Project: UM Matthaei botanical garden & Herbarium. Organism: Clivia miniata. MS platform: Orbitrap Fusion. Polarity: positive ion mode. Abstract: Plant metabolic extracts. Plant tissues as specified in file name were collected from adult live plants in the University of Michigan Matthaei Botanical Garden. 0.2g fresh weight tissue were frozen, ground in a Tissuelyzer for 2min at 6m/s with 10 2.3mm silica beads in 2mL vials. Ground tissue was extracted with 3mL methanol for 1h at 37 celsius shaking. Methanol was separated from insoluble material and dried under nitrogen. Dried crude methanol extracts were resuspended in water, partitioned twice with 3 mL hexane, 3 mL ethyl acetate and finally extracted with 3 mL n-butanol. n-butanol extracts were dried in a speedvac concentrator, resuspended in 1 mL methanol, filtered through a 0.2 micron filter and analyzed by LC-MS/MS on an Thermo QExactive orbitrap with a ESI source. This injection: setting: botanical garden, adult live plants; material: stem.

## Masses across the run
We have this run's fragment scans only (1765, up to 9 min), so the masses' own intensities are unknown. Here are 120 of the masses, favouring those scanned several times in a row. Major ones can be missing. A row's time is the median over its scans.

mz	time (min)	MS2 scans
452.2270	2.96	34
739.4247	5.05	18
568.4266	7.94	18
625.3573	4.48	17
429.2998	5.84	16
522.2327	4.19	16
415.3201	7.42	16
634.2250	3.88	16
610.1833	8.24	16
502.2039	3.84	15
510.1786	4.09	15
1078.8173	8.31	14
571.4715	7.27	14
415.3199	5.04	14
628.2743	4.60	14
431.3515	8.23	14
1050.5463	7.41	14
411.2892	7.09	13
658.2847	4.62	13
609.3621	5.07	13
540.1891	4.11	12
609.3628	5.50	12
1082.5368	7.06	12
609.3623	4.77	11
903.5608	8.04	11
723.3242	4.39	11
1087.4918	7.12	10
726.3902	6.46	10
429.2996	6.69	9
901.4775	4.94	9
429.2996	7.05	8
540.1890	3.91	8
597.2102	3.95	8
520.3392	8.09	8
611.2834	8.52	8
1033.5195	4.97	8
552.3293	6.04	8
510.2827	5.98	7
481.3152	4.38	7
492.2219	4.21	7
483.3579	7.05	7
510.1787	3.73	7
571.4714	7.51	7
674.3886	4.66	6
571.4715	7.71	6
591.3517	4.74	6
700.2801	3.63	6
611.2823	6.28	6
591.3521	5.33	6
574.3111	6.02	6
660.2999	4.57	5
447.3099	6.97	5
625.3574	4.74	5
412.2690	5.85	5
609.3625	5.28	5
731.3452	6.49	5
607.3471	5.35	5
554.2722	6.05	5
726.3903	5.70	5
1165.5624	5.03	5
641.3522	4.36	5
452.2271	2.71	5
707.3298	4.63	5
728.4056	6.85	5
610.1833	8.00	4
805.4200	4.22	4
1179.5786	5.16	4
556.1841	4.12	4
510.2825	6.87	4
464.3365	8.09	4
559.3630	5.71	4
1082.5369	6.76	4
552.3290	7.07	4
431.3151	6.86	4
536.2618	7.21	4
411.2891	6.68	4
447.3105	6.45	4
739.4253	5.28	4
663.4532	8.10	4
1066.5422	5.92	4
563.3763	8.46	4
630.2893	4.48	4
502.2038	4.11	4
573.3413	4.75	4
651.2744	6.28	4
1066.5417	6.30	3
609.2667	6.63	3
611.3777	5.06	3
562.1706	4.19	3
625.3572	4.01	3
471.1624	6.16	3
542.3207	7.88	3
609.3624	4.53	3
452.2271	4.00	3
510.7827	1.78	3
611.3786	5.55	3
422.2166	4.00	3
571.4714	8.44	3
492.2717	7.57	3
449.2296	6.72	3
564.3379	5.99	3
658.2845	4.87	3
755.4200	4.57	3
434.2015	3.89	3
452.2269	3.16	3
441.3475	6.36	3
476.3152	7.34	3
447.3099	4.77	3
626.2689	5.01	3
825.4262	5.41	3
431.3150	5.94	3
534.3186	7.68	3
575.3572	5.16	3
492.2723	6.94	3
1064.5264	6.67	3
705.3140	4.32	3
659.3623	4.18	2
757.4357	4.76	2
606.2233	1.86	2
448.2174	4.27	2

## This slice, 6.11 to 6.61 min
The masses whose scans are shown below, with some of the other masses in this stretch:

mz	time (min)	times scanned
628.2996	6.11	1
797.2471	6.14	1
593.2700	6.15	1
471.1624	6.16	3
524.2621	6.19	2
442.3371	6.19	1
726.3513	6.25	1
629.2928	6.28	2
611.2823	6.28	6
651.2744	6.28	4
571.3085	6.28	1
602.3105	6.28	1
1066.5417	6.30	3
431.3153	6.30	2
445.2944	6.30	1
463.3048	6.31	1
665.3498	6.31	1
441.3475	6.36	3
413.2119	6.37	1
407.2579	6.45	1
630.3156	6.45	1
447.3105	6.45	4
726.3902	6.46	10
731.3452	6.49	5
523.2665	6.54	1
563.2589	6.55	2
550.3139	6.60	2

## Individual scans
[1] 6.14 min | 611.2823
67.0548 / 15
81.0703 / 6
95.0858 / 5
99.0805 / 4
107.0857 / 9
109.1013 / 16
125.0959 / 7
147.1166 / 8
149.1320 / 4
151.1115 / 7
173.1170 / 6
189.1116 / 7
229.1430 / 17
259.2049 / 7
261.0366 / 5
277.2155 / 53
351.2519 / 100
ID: A weak lead: LPI 18:3;O, C27H47O13P, [M+H]+.
Assigned peaks: 351.2519: C21H35O4+ | 277.2155: C18H29O2+ | 261.0366: C6H14O9P+ | 259.2049: C18H27O+ | 229.1430: C12H21O4+ | 189.1116: C9H17O4+ | 173.1170: C9H17O3+ | 151.1115: C10H15O+ | 149.1320: C11H17+ | 147.1166: C11H15+ | 125.0959: C8H13O+ | 109.1013: C8H13+ | 107.0857: C8H11+ | 99.0805: C6H11O+ | 95.0858: C7H11+ | 81.0703: C6H9+ | 67.0548: C5H7+

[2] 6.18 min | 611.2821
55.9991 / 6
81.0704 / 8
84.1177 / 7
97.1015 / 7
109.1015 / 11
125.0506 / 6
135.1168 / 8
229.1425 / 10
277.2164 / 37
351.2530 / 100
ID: A weak lead: LPI 18:3;O, C27H47O13P, [M+H]+. This scan alone may not settle the call.
Assigned peaks: 351.2530: C21H35O4+ | 277.2164: C18H29O2+ | 229.1425: C12H21O4+ | 135.1168: C10H15+ | 109.1015: C8H13+ | 97.1015: C7H13+ | 81.0704: C6H9+

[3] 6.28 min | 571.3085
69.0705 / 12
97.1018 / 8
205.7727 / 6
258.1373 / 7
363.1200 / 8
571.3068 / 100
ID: Ion C27H48NaO11+, likely [M+Na]+ of C27H48O11; structure open. This scan alone may not settle the call.
Assigned peaks: 571.3068: C27H48NaO11+ (precursor) | 97.1018: C7H13+ | 69.0705: C5H9+

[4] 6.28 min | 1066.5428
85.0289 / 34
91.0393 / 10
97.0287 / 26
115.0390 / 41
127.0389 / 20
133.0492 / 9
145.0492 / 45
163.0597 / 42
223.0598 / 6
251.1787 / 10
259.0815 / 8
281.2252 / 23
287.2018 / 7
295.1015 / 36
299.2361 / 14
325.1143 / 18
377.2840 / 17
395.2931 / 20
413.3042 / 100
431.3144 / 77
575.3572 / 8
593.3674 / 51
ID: Tentatively Terrestrosin D, CC1CCC2(OC1)OC1CC3C4CCC5CC(OC6OC(CO)C(OC7OC(CO)C(O)C(OC8OCC(O)C(O)C8O)C7OC7OC(CO)C(O)C(O)C7O)C(O)C6O)CCC5(C)C4CC(=O)C3(C)C1C2C or a related isomer (C50H80O23, [M+NH4]+). Likely class: Steroids and steroid derivatives.
Assigned peaks: 593.3674: C33H53O9+ | 431.3144: C27H43O4+ | 413.3042: C27H41O3+ | 395.2931: C27H39O2+ | 377.2840: C27H37O+ | 325.1143: C12H21O10+ | 299.2361: C21H31O+ | 295.1015: C11H19O9+ | 287.2018: C19H27O2+ | 281.2252: C21H29+ | 259.0815: C11H15O7+ | 251.1787: C19H23+ | 223.0598: C11H11O5+ | 163.0597: C6H11O5+ | 145.0492: C6H9O4+ | 133.0492: C5H9O4+ | 127.0389: C6H7O3+ | 115.0390: C5H7O3+ | 97.0287: C5H5O2+ | 91.0393: C3H7O3+ | 85.0289: C4H5O2+

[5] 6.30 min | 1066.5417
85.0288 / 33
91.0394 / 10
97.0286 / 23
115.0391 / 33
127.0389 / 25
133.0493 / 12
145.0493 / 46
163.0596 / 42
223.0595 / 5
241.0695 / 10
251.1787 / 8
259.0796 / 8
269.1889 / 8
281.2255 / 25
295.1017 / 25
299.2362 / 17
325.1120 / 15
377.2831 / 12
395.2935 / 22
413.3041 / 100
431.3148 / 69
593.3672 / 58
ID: Tentatively Terrestrosin D, CC1CCC2(OC1)OC1CC3C4CCC5CC(OC6OC(CO)C(OC7OC(CO)C(O)C(OC8OCC(O)C(O)C8O)C7OC7OC(CO)C(O)C(O)C7O)C(O)C6O)CCC5(C)C4CC(=O)C3(C)C1C2C or a related isomer (C50H80O23, [M+NH4]+). Likely class: Steroids and steroid derivatives.
Assigned peaks: 593.3672: C33H53O9+ | 431.3148: C27H43O4+ | 413.3041: C27H41O3+ | 395.2935: C27H39O2+ | 377.2831: C27H37O+ | 325.1120: C12H21O10+ | 299.2362: C21H31O+ | 295.1017: C11H19O9+ | 281.2255: C21H29+ | 269.1889: C19H25O+ | 251.1787: C19H23+ | 223.0595: C11H11O5+ | 163.0596: C6H11O5+ | 145.0493: C6H9O4+ | 133.0493: C5H9O4+ | 127.0389: C6H7O3+ | 115.0391: C5H7O3+ | 97.0286: C5H5O2+ | 91.0394: C3H7O3+ | 85.0288: C4H5O2+

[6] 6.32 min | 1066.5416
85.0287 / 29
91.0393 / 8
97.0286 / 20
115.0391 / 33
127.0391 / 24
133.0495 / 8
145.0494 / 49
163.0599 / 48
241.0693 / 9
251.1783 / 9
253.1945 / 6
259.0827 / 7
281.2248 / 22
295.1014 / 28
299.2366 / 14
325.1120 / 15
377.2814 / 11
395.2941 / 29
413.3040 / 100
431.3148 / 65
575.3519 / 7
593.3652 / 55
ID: Tentatively Terrestrosin D, CC1CCC2(OC1)OC1CC3C4CCC5CC(OC6OC(CO)C(OC7OC(CO)C(O)C(OC8OCC(O)C(O)C8O)C7OC7OC(CO)C(O)C(O)C7O)C(O)C6O)CCC5(C)C4CC(=O)C3(C)C1C2C or a related isomer (C50H80O23, [M+NH4]+). Likely class: Steroids and steroid derivatives.
Assigned peaks: 431.3148: C27H43O4+ | 413.3040: C27H41O3+ | 395.2941: C27H39O2+ | 325.1120: C12H21O10+ | 299.2366: C21H31O+ | 295.1014: C11H19O9+ | 259.0827: C11H15O7+ | 253.1945: C19H25+ | 163.0599: C6H11O5+ | 145.0494: C6H9O4+ | 133.0495: C5H9O4+ | 127.0391: C6H7O3+ | 115.0391: C5H7O3+ | 97.0286: C5H5O2+ | 91.0393: C3H7O3+ | 85.0287: C4H5O2+

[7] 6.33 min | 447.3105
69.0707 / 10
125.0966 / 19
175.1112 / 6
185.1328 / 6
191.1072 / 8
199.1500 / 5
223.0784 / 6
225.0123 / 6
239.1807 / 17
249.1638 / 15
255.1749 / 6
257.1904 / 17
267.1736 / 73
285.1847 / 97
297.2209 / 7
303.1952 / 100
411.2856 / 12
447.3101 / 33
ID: Ion C27H43O5+, likely [M+H]+ of C27H42O5; structure open.
Assigned peaks: 447.3101: C27H43O5+ (precursor) | 303.1952: C19H27O3+ (C8H16O2 lost) | 297.2209: C21H29O+ (C6H14O4 lost) | 285.1847: C19H25O2+ (C8H18O3 lost) | 257.1904: C18H25O+ (C9H18O4 lost) | 255.1749: C18H23O+ (C9H20O4 lost) | 239.1807: C18H23+ | 191.1072: C12H15O2+ | 185.1328: C14H17+ | 175.1112: C12H15O+ | 125.0966: C8H13O+ | 69.0707: C5H9+

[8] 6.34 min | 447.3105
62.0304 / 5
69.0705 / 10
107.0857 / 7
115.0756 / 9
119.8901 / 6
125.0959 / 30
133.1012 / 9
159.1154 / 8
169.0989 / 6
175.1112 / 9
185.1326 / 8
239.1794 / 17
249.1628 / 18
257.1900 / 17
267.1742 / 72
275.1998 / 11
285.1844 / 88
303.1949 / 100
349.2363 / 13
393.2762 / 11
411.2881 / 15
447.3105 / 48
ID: Ion C27H43O5+, likely [M+H]+ of C27H42O5; structure open.
Assigned peaks: 447.3105: C27H43O5+ (precursor) | 411.2881: C27H39O3+ (2 H2O lost) | 349.2363: C21H33O4+ (C6H10O lost) | 303.1949: C19H27O3+ (C8H16O2 lost) | 285.1844: C19H25O2+ (C8H18O3 lost) | 275.1998: C18H27O2+ (C9H16O3 lost) | 257.1900: C18H25O+ (C9H18O4 lost) | 239.1794: C18H23+ | 185.1326: C14H17+ | 175.1112: C12H15O+ | 133.1012: C10H13+ | 125.0959: C8H13O+ | 115.0756: C6H11O2+ | 107.0857: C8H11+ | 69.0705: C5H9+

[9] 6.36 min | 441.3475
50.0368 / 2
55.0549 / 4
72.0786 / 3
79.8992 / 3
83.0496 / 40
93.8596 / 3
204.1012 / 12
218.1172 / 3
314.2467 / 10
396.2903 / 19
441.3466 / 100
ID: Ion C28H45N2O2+, likely [M+H]+ of C28H44N2O2; structure open. Likely class: Steroids and steroid derivatives.
Structure candidates for C28H44N2O2 [M+H]+, most likely first: Pachysamine M, CC(C)=CC(=O)NC1=CCC2(C)C(CCC3C2CCC2(C)C3CCC2C(C)N(C)C)C1=O (0.17) | CC=C(C)C(=O)NC1=CCC2(C)C(CCC3C2CCC2(C)C3CCC2C(C)N(C)C)C1=O (0.16) | not listed (0.67)
Assigned peaks: 441.3466: C28H45N2O2+ (precursor) | 396.2903: C26H38NO2+ (C2H7N lost) | 314.2467: C21H32NO+ (C7H13NO lost) | 218.1172: C13H16NO2+ | 204.1012: C12H14NO2+ | 83.0496: C5H7O+ | 55.0549: C4H7+

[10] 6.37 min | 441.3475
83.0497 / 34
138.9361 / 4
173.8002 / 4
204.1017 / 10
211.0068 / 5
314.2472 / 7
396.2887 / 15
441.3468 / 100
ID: Ion C28H45N2O2+, likely [M+H]+ of C28H44N2O2; structure open. Likely class: Steroids and steroid derivatives.
Structure candidates for C28H44N2O2 [M+H]+, most likely first: Pachysamine M, CC(C)=CC(=O)NC1=CCC2(C)C(CCC3C2CCC2(C)C3CCC2C(C)N(C)C)C1=O (0.17) | CC=C(C)C(=O)NC1=CCC2(C)C(CCC3C2CCC2(C)C3CCC2C(C)N(C)C)C1=O (0.16) | not listed (0.67)
Assigned peaks: 441.3468: C28H45N2O2+ (precursor) | 396.2887: C26H38NO2+ (C2H7N lost) | 314.2472: C21H32NO+ (C7H13NO lost) | 204.1017: C12H14NO2+ | 83.0497: C5H7O+

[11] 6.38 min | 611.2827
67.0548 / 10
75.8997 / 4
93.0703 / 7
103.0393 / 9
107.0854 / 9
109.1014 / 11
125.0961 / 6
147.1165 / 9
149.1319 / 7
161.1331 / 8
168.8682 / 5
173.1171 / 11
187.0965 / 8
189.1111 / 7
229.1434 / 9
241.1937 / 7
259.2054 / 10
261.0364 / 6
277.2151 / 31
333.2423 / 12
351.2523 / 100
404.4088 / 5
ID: A weak lead: LPI 18:3;O, C27H47O13P, [M+H]+.
Assigned peaks: 351.2523: C21H35O4+ | 333.2423: C21H33O3+ | 277.2151: C18H29O2+ | 261.0364: C6H14O9P+ | 259.2054: C18H27O+ | 229.1434: C12H21O4+ | 187.0965: C9H15O4+ | 173.1171: C9H17O3+ | 161.1331: C12H17+ | 149.1319: C11H17+ | 147.1165: C11H15+ | 125.0961: C8H13O+ | 109.1014: C8H13+ | 107.0854: C8H11+ | 103.0393: C4H7O3+ | 93.0703: C7H9+ | 67.0548: C5H7+

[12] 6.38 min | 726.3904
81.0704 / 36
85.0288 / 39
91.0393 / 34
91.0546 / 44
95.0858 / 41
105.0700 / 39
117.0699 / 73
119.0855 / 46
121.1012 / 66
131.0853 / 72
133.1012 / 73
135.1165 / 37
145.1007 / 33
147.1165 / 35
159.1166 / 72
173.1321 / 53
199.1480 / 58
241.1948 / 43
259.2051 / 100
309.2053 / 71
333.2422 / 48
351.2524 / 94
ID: Candidate ion formulas, none certain: C33H60NO16+ 0.81. The first would be C33H56O16 as [M+NH4]+. If C33H60NO16+: assigned ions: 351.2524 C21H35O4+, 333.2422 C21H33O3+, 309.2053 C18H29O4+, 259.2051 C18H27O+, 241.1948 C18H25+, 199.1480 C15H19+, 173.1321 C13H17+, 159.1166 C12H15+, 147.1165 C11H15+, 145.1007 C11H13+, 135.1165 C10H15+, 133.1012 C10H13+, 131.0853 C10H11+, 121.1012 C9H13+, 119.0855 C9H11+, 117.0699 C9H9+, 105.0700 C8H9+, 95.0858 C7H11+, 91.0546 C7H7+, 91.0393 C3H7O3+, 85.0288 C4H5O2+, 81.0704 C6H9+.

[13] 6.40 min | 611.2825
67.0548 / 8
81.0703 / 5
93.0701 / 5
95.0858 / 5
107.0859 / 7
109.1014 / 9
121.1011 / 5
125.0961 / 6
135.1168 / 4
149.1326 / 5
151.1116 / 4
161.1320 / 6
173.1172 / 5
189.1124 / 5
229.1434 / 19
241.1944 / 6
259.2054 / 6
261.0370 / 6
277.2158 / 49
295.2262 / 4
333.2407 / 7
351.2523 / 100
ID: A weak lead: LPI 18:3;O, C27H47O13P, [M+H]+.
Assigned peaks: 351.2523: C21H35O4+ | 295.2262: C18H31O3+ | 277.2158: C18H29O2+ | 261.0370: C6H14O9P+ | 259.2054: C18H27O+ | 241.1944: C18H25+ | 229.1434: C12H21O4+ | 189.1124: C9H17O4+ | 173.1172: C9H17O3+ | 161.1320: C12H17+ | 151.1116: C10H15O+ | 149.1326: C11H17+ | 135.1168: C10H15+ | 125.0961: C8H13O+ | 121.1011: C9H13+ | 109.1014: C8H13+ | 107.0859: C8H11+ | 95.0858: C7H11+ | 93.0701: C7H9+ | 81.0703: C6H9+ | 67.0548: C5H7+

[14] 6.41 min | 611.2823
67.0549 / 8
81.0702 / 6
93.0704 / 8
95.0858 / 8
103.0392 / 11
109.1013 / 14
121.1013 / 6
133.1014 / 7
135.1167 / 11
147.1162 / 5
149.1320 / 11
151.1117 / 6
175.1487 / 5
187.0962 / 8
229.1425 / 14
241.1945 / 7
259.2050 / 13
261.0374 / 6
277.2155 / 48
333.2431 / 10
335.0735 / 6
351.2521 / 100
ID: A weak lead: LPI 18:3;O, C27H47O13P, [M+H]+.
Assigned peaks: 351.2521: C21H35O4+ | 335.0735: C9H20O11P+ | 333.2431: C21H33O3+ | 277.2155: C18H29O2+ | 261.0374: C6H14O9P+ | 259.2050: C18H27O+ | 241.1945: C18H25+ | 229.1425: C12H21O4+ | 187.0962: C9H15O4+ | 175.1487: C13H19+ | 151.1117: C10H15O+ | 149.1320: C11H17+ | 147.1162: C11H15+ | 135.1167: C10H15+ | 133.1014: C10H13+ | 121.1013: C9H13+ | 109.1013: C8H13+ | 103.0392: C4H7O3+ | 95.0858: C7H11+ | 93.0704: C7H9+ | 81.0702: C6H9+ | 67.0549: C5H7+

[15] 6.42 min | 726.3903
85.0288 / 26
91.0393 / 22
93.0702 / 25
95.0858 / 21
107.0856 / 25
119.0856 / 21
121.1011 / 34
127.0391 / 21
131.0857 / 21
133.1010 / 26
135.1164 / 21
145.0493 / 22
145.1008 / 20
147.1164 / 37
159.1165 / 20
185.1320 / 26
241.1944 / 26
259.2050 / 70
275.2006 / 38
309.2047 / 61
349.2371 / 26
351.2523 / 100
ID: Ion formula probably C33H60NO16+. Another ion of the same compound would help confirm this.
Assigned peaks: 351.2523: C21H35O4+ | 349.2371: C21H33O4+ | 309.2047: C18H29O4+ | 275.2006: C18H27O2+ | 259.2050: C18H27O+ | 241.1944: C18H25+ | 185.1320: C14H17+ | 159.1165: C12H15+ | 147.1164: C11H15+ | 145.1008: C11H13+ | 145.0493: C6H9O4+ | 135.1164: C10H15+ | 133.1010: C10H13+ | 131.0857: C10H11+ | 127.0391: C6H7O3+ | 121.1011: C9H13+ | 119.0856: C9H11+ | 107.0856: C8H11+ | 95.0858: C7H11+ | 93.0702: C7H9+ | 91.0393: C3H7O3+ | 85.0288: C4H5O2+

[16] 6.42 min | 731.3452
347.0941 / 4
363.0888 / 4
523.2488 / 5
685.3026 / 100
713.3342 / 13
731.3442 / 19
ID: Losses from the precursor: H2O to 713.3342, C2H6O to 685.3026.

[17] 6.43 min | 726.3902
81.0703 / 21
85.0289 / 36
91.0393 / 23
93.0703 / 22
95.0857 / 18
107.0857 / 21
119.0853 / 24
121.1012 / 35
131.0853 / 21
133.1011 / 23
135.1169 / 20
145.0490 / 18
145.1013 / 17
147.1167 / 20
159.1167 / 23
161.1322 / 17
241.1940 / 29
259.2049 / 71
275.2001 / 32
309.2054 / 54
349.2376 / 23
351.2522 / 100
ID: Candidate ion formulas, none certain: C33H60NO16+ 0.83. The first would be C33H56O16 as [M+NH4]+. If C33H60NO16+: fragments: 351.2522 C21H35O4+, 349.2376 C21H33O4+, 309.2054 C18H29O4+, 275.2001 C18H27O2+, 259.2049 C18H27O+, 161.1322 C12H17+, 159.1167 C12H15+, 147.1167 C11H15+, 145.1013 C11H13+, 145.0490 C6H9O4+, 135.1169 C10H15+, 133.1011 C10H13+, 131.0853 C10H11+, 121.1012 C9H13+, 119.0853 C9H11+, 107.0857 C8H11+, 95.0857 C7H11+, 93.0703 C7H9+, 91.0393 C3H7O3+, 85.0289 C4H5O2+, 81.0703 C6H9+.

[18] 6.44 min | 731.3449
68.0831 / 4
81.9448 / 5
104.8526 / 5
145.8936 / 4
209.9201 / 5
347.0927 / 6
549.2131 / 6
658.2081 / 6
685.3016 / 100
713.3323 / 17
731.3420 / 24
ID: Losses from the precursor: C2H6O to 685.3016. Candidate ion formulas, none certain: C42H51O11+ 0.55; C37H56NaO11S+ 0.25; C43H47N4O7+ 0.12. The first would be C42H50O11 as [M+H]+. If C42H51O11+: assigned product ions: 713.3323 C42H49O10+, 685.3016 C40H45O10+, 549.2131 C31H33O9+, 347.0927 C21H15O5+.

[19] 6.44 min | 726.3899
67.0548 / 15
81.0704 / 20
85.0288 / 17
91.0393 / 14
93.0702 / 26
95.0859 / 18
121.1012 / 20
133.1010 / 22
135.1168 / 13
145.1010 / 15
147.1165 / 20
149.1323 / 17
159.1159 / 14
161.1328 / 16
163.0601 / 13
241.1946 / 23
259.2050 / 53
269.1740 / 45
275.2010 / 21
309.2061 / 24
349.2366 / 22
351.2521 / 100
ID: Candidate ion formulas, none certain: C33H60NO16+ 0.77. The first would be C33H56O16 as [M+NH4]+. If C33H60NO16+: fragment formulas: 351.2521 C21H35O4+, 349.2366 C21H33O4+, 309.2061 C18H29O4+, 275.2010 C18H27O2+, 269.1740 C15H25O4+, 259.2050 C18H27O+, 241.1946 C18H25+, 163.0601 C6H11O5+, 161.1328 C12H17+, 149.1323 C11H17+, 147.1165 C11H15+, 145.1010 C11H13+, 135.1168 C10H15+, 133.1010 C10H13+, 121.1012 C9H13+, 95.0859 C7H11+, 93.0702 C7H9+, 91.0393 C3H7O3+, 85.0288 C4H5O2+, 81.0704 C6H9+, 67.0548 C5H7+.

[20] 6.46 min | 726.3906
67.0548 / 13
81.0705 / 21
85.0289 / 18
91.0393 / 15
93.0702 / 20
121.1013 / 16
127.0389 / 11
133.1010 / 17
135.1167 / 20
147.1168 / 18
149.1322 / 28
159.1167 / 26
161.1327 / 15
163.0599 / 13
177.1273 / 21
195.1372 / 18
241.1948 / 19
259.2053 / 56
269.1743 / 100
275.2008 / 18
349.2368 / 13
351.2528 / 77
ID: Ion formula probably C33H60NO16+.
Assigned peaks: 351.2528: C21H35O4+ | 349.2368: C21H33O4+ | 275.2008: C18H27O2+ | 269.1743: C15H25O4+ | 259.2053: C18H27O+ | 241.1948: C18H25+ | 195.1372: C12H19O2+ | 177.1273: C12H17O+ | 163.0599: C6H11O5+ | 161.1327: C12H17+ | 159.1167: C12H15+ | 149.1322: C11H17+ | 147.1168: C11H15+ | 135.1167: C10H15+ | 133.1010: C10H13+ | 127.0389: C6H7O3+ | 121.1013: C9H13+ | 93.0702: C7H9+ | 91.0393: C3H7O3+ | 85.0289: C4H5O2+ | 81.0705: C6H9+ | 67.0548: C5H7+

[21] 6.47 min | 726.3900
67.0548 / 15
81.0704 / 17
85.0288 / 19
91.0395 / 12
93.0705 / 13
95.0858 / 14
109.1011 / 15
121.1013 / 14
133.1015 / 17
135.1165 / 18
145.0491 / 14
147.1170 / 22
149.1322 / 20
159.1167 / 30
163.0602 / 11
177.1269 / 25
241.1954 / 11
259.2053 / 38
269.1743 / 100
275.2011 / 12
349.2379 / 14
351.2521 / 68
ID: Ion formula probably C33H60NO16+.
Assigned peaks: 351.2521: C21H35O4+ | 349.2379: C21H33O4+ | 275.2011: C18H27O2+ | 269.1743: C15H25O4+ | 259.2053: C18H27O+ | 241.1954: C18H25+ | 177.1269: C12H17O+ | 163.0602: C6H11O5+ | 159.1167: C12H15+ | 149.1322: C11H17+ | 147.1170: C11H15+ | 145.0491: C6H9O4+ | 135.1165: C10H15+ | 133.1015: C10H13+ | 121.1013: C9H13+ | 109.1011: C8H13+ | 95.0858: C7H11+ | 93.0705: C7H9+ | 91.0395: C3H7O3+ | 85.0288: C4H5O2+ | 81.0704: C6H9+ | 67.0548: C5H7+

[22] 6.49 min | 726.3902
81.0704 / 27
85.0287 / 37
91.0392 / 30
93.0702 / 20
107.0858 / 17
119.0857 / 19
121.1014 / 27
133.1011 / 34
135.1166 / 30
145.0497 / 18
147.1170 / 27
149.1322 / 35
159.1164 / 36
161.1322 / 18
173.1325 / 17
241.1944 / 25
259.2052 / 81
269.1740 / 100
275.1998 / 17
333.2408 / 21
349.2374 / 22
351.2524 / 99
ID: Ion formula probably C33H60NO16+.
Assigned peaks: 351.2524: C21H35O4+ | 349.2374: C21H33O4+ | 275.1998: C18H27O2+ | 269.1740: C15H25O4+ | 259.2052: C18H27O+ | 241.1944: C18H25+ | 173.1325: C13H17+ | 161.1322: C12H17+ | 159.1164: C12H15+ | 149.1322: C11H17+ | 147.1170: C11H15+ | 145.0497: C6H9O4+ | 135.1166: C10H15+ | 133.1011: C10H13+ | 121.1014: C9H13+ | 119.0857: C9H11+ | 107.0858: C8H11+ | 93.0702: C7H9+ | 91.0392: C3H7O3+ | 85.0287: C4H5O2+ | 81.0704: C6H9+

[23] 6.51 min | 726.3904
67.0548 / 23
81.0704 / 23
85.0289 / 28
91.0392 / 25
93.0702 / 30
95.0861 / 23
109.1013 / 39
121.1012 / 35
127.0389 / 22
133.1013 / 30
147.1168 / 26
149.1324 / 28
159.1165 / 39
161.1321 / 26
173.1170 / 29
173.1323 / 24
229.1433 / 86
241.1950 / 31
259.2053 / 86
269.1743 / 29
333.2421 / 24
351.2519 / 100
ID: Ion formula probably C33H60NO16+.
Assigned peaks: 351.2519: C21H35O4+ | 333.2421: C21H33O3+ | 269.1743: C15H25O4+ | 259.2053: C18H27O+ | 241.1950: C18H25+ | 229.1433: C12H21O4+ | 173.1323: C13H17+ | 173.1170: C9H17O3+ | 161.1321: C12H17+ | 159.1165: C12H15+ | 149.1324: C11H17+ | 147.1168: C11H15+ | 133.1013: C10H13+ | 127.0389: C6H7O3+ | 121.1012: C9H13+ | 109.1013: C8H13+ | 95.0861: C7H11+ | 93.0702: C7H9+ | 91.0392: C3H7O3+ | 85.0289: C4H5O2+ | 81.0704: C6H9+ | 67.0548: C5H7+

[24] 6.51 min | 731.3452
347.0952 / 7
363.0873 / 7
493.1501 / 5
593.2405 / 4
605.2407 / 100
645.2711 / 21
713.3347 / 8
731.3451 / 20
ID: Ion formula probably C33H56NaO16+.
Assigned peaks: 731.3451: C33H56NaO16+ (precursor) | 713.3347: C33H54NaO15+ (H2O lost) | 645.2711: C28H46NaO15+ (C5H10O lost) | 605.2407: C25H42NaO15+ (C8H14O lost) | 593.2405: C24H42NaO15+ (C9H14O lost) | 363.0873: C21H15O6+ | 347.0952: C12H20NaO10+

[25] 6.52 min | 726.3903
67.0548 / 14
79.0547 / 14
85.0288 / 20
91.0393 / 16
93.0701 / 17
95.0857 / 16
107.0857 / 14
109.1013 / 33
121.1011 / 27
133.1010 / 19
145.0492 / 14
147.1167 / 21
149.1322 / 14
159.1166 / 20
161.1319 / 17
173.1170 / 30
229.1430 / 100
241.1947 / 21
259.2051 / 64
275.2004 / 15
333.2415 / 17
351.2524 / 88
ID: Ion formula probably C33H60NO16+.
Assigned peaks: 351.2524: C21H35O4+ | 333.2415: C21H33O3+ | 275.2004: C18H27O2+ | 259.2051: C18H27O+ | 241.1947: C18H25+ | 229.1430: C12H21O4+ | 173.1170: C9H17O3+ | 161.1319: C12H17+ | 159.1166: C12H15+ | 149.1322: C11H17+ | 147.1167: C11H15+ | 145.0492: C6H9O4+ | 133.1010: C10H13+ | 121.1011: C9H13+ | 109.1013: C8H13+ | 107.0857: C8H11+ | 95.0857: C7H11+ | 93.0701: C7H9+ | 91.0393: C3H7O3+ | 85.0288: C4H5O2+ | 79.0547: C6H7+ | 67.0548: C5H7+

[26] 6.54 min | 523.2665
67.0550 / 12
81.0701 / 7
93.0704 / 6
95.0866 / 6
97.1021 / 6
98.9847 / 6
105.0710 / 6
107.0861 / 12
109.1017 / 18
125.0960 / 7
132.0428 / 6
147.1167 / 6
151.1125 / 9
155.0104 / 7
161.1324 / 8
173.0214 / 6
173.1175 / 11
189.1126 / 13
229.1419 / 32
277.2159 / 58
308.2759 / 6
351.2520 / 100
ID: Ion formula probably C24H44O10P+.
Assigned peaks: 351.2520: C21H35O4+ (C3H9O6P lost) | 277.2159: C18H29O2+ | 189.1126: C9H17O4+ | 173.1175: C9H17O3+ | 173.0214: C3H10O6P+ | 161.1324: C12H17+ | 155.0104: C3H8O5P+ | 151.1125: C10H15O+ | 147.1167: C11H15+ | 125.0960: C8H13O+ | 109.1017: C8H13+ | 107.0861: C8H11+ | 98.9847: H4O4P+ | 97.1021: C7H13+ | 95.0866: C7H11+ | 93.0704: C7H9+ | 81.0701: C6H9+ | 67.0550: C5H7+

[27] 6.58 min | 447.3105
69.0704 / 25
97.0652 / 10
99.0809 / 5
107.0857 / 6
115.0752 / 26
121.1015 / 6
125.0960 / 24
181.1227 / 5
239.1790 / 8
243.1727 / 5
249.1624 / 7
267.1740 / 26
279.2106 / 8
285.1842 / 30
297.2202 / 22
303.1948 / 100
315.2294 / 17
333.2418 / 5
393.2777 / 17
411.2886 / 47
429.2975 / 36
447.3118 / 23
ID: Ion C27H43O5+, likely [M+H]+ of C27H42O5; structure open.
Assigned peaks: 447.3118: C27H43O5+ (precursor) | 411.2886: C27H39O3+ (2 H2O lost) | 393.2777: C27H37O2+ (3 H2O lost) | 333.2418: C21H33O3+ (C6H10O2 lost) | 303.1948: C19H27O3+ (C8H16O2 lost) | 297.2202: C21H29O+ (C6H14O4 lost) | 285.1842: C19H25O2+ (C8H18O3 lost) | 239.1790: C18H23+ | 181.1227: C11H17O2+ | 125.0960: C8H13O+ | 121.1015: C9H13+ | 115.0752: C6H11O2+ | 107.0857: C8H11+ | 99.0809: C6H11O+ | 97.0652: C6H9O+ | 69.0704: C5H9+

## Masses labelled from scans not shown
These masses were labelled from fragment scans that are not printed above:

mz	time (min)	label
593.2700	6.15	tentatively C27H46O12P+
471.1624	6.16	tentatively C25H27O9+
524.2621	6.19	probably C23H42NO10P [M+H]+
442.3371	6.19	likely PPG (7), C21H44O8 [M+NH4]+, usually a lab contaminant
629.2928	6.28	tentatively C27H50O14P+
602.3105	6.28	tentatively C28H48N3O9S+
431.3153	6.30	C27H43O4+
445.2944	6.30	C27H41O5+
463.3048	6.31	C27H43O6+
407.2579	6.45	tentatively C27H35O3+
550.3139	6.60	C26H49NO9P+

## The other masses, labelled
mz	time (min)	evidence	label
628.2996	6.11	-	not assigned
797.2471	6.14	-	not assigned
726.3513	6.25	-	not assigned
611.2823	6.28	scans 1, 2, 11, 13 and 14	tentatively LPI 18:3;O, C27H47O13P [M+H]+
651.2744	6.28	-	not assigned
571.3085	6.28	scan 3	probably C27H48O11 [M+Na]+
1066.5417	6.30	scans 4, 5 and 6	tentatively Terrestrosin D or an isomer, C50H80O23 [M+NH4]+
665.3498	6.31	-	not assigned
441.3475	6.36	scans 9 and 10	probably C28H44N2O2 [M+H]+
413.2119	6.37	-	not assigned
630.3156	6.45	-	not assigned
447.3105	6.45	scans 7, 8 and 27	probably C27H42O5 [M+H]+
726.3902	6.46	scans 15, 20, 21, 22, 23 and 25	tentatively C33H60NO16+
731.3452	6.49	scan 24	tentatively C33H56NaO16+
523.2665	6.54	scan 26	tentatively C24H44O10P+
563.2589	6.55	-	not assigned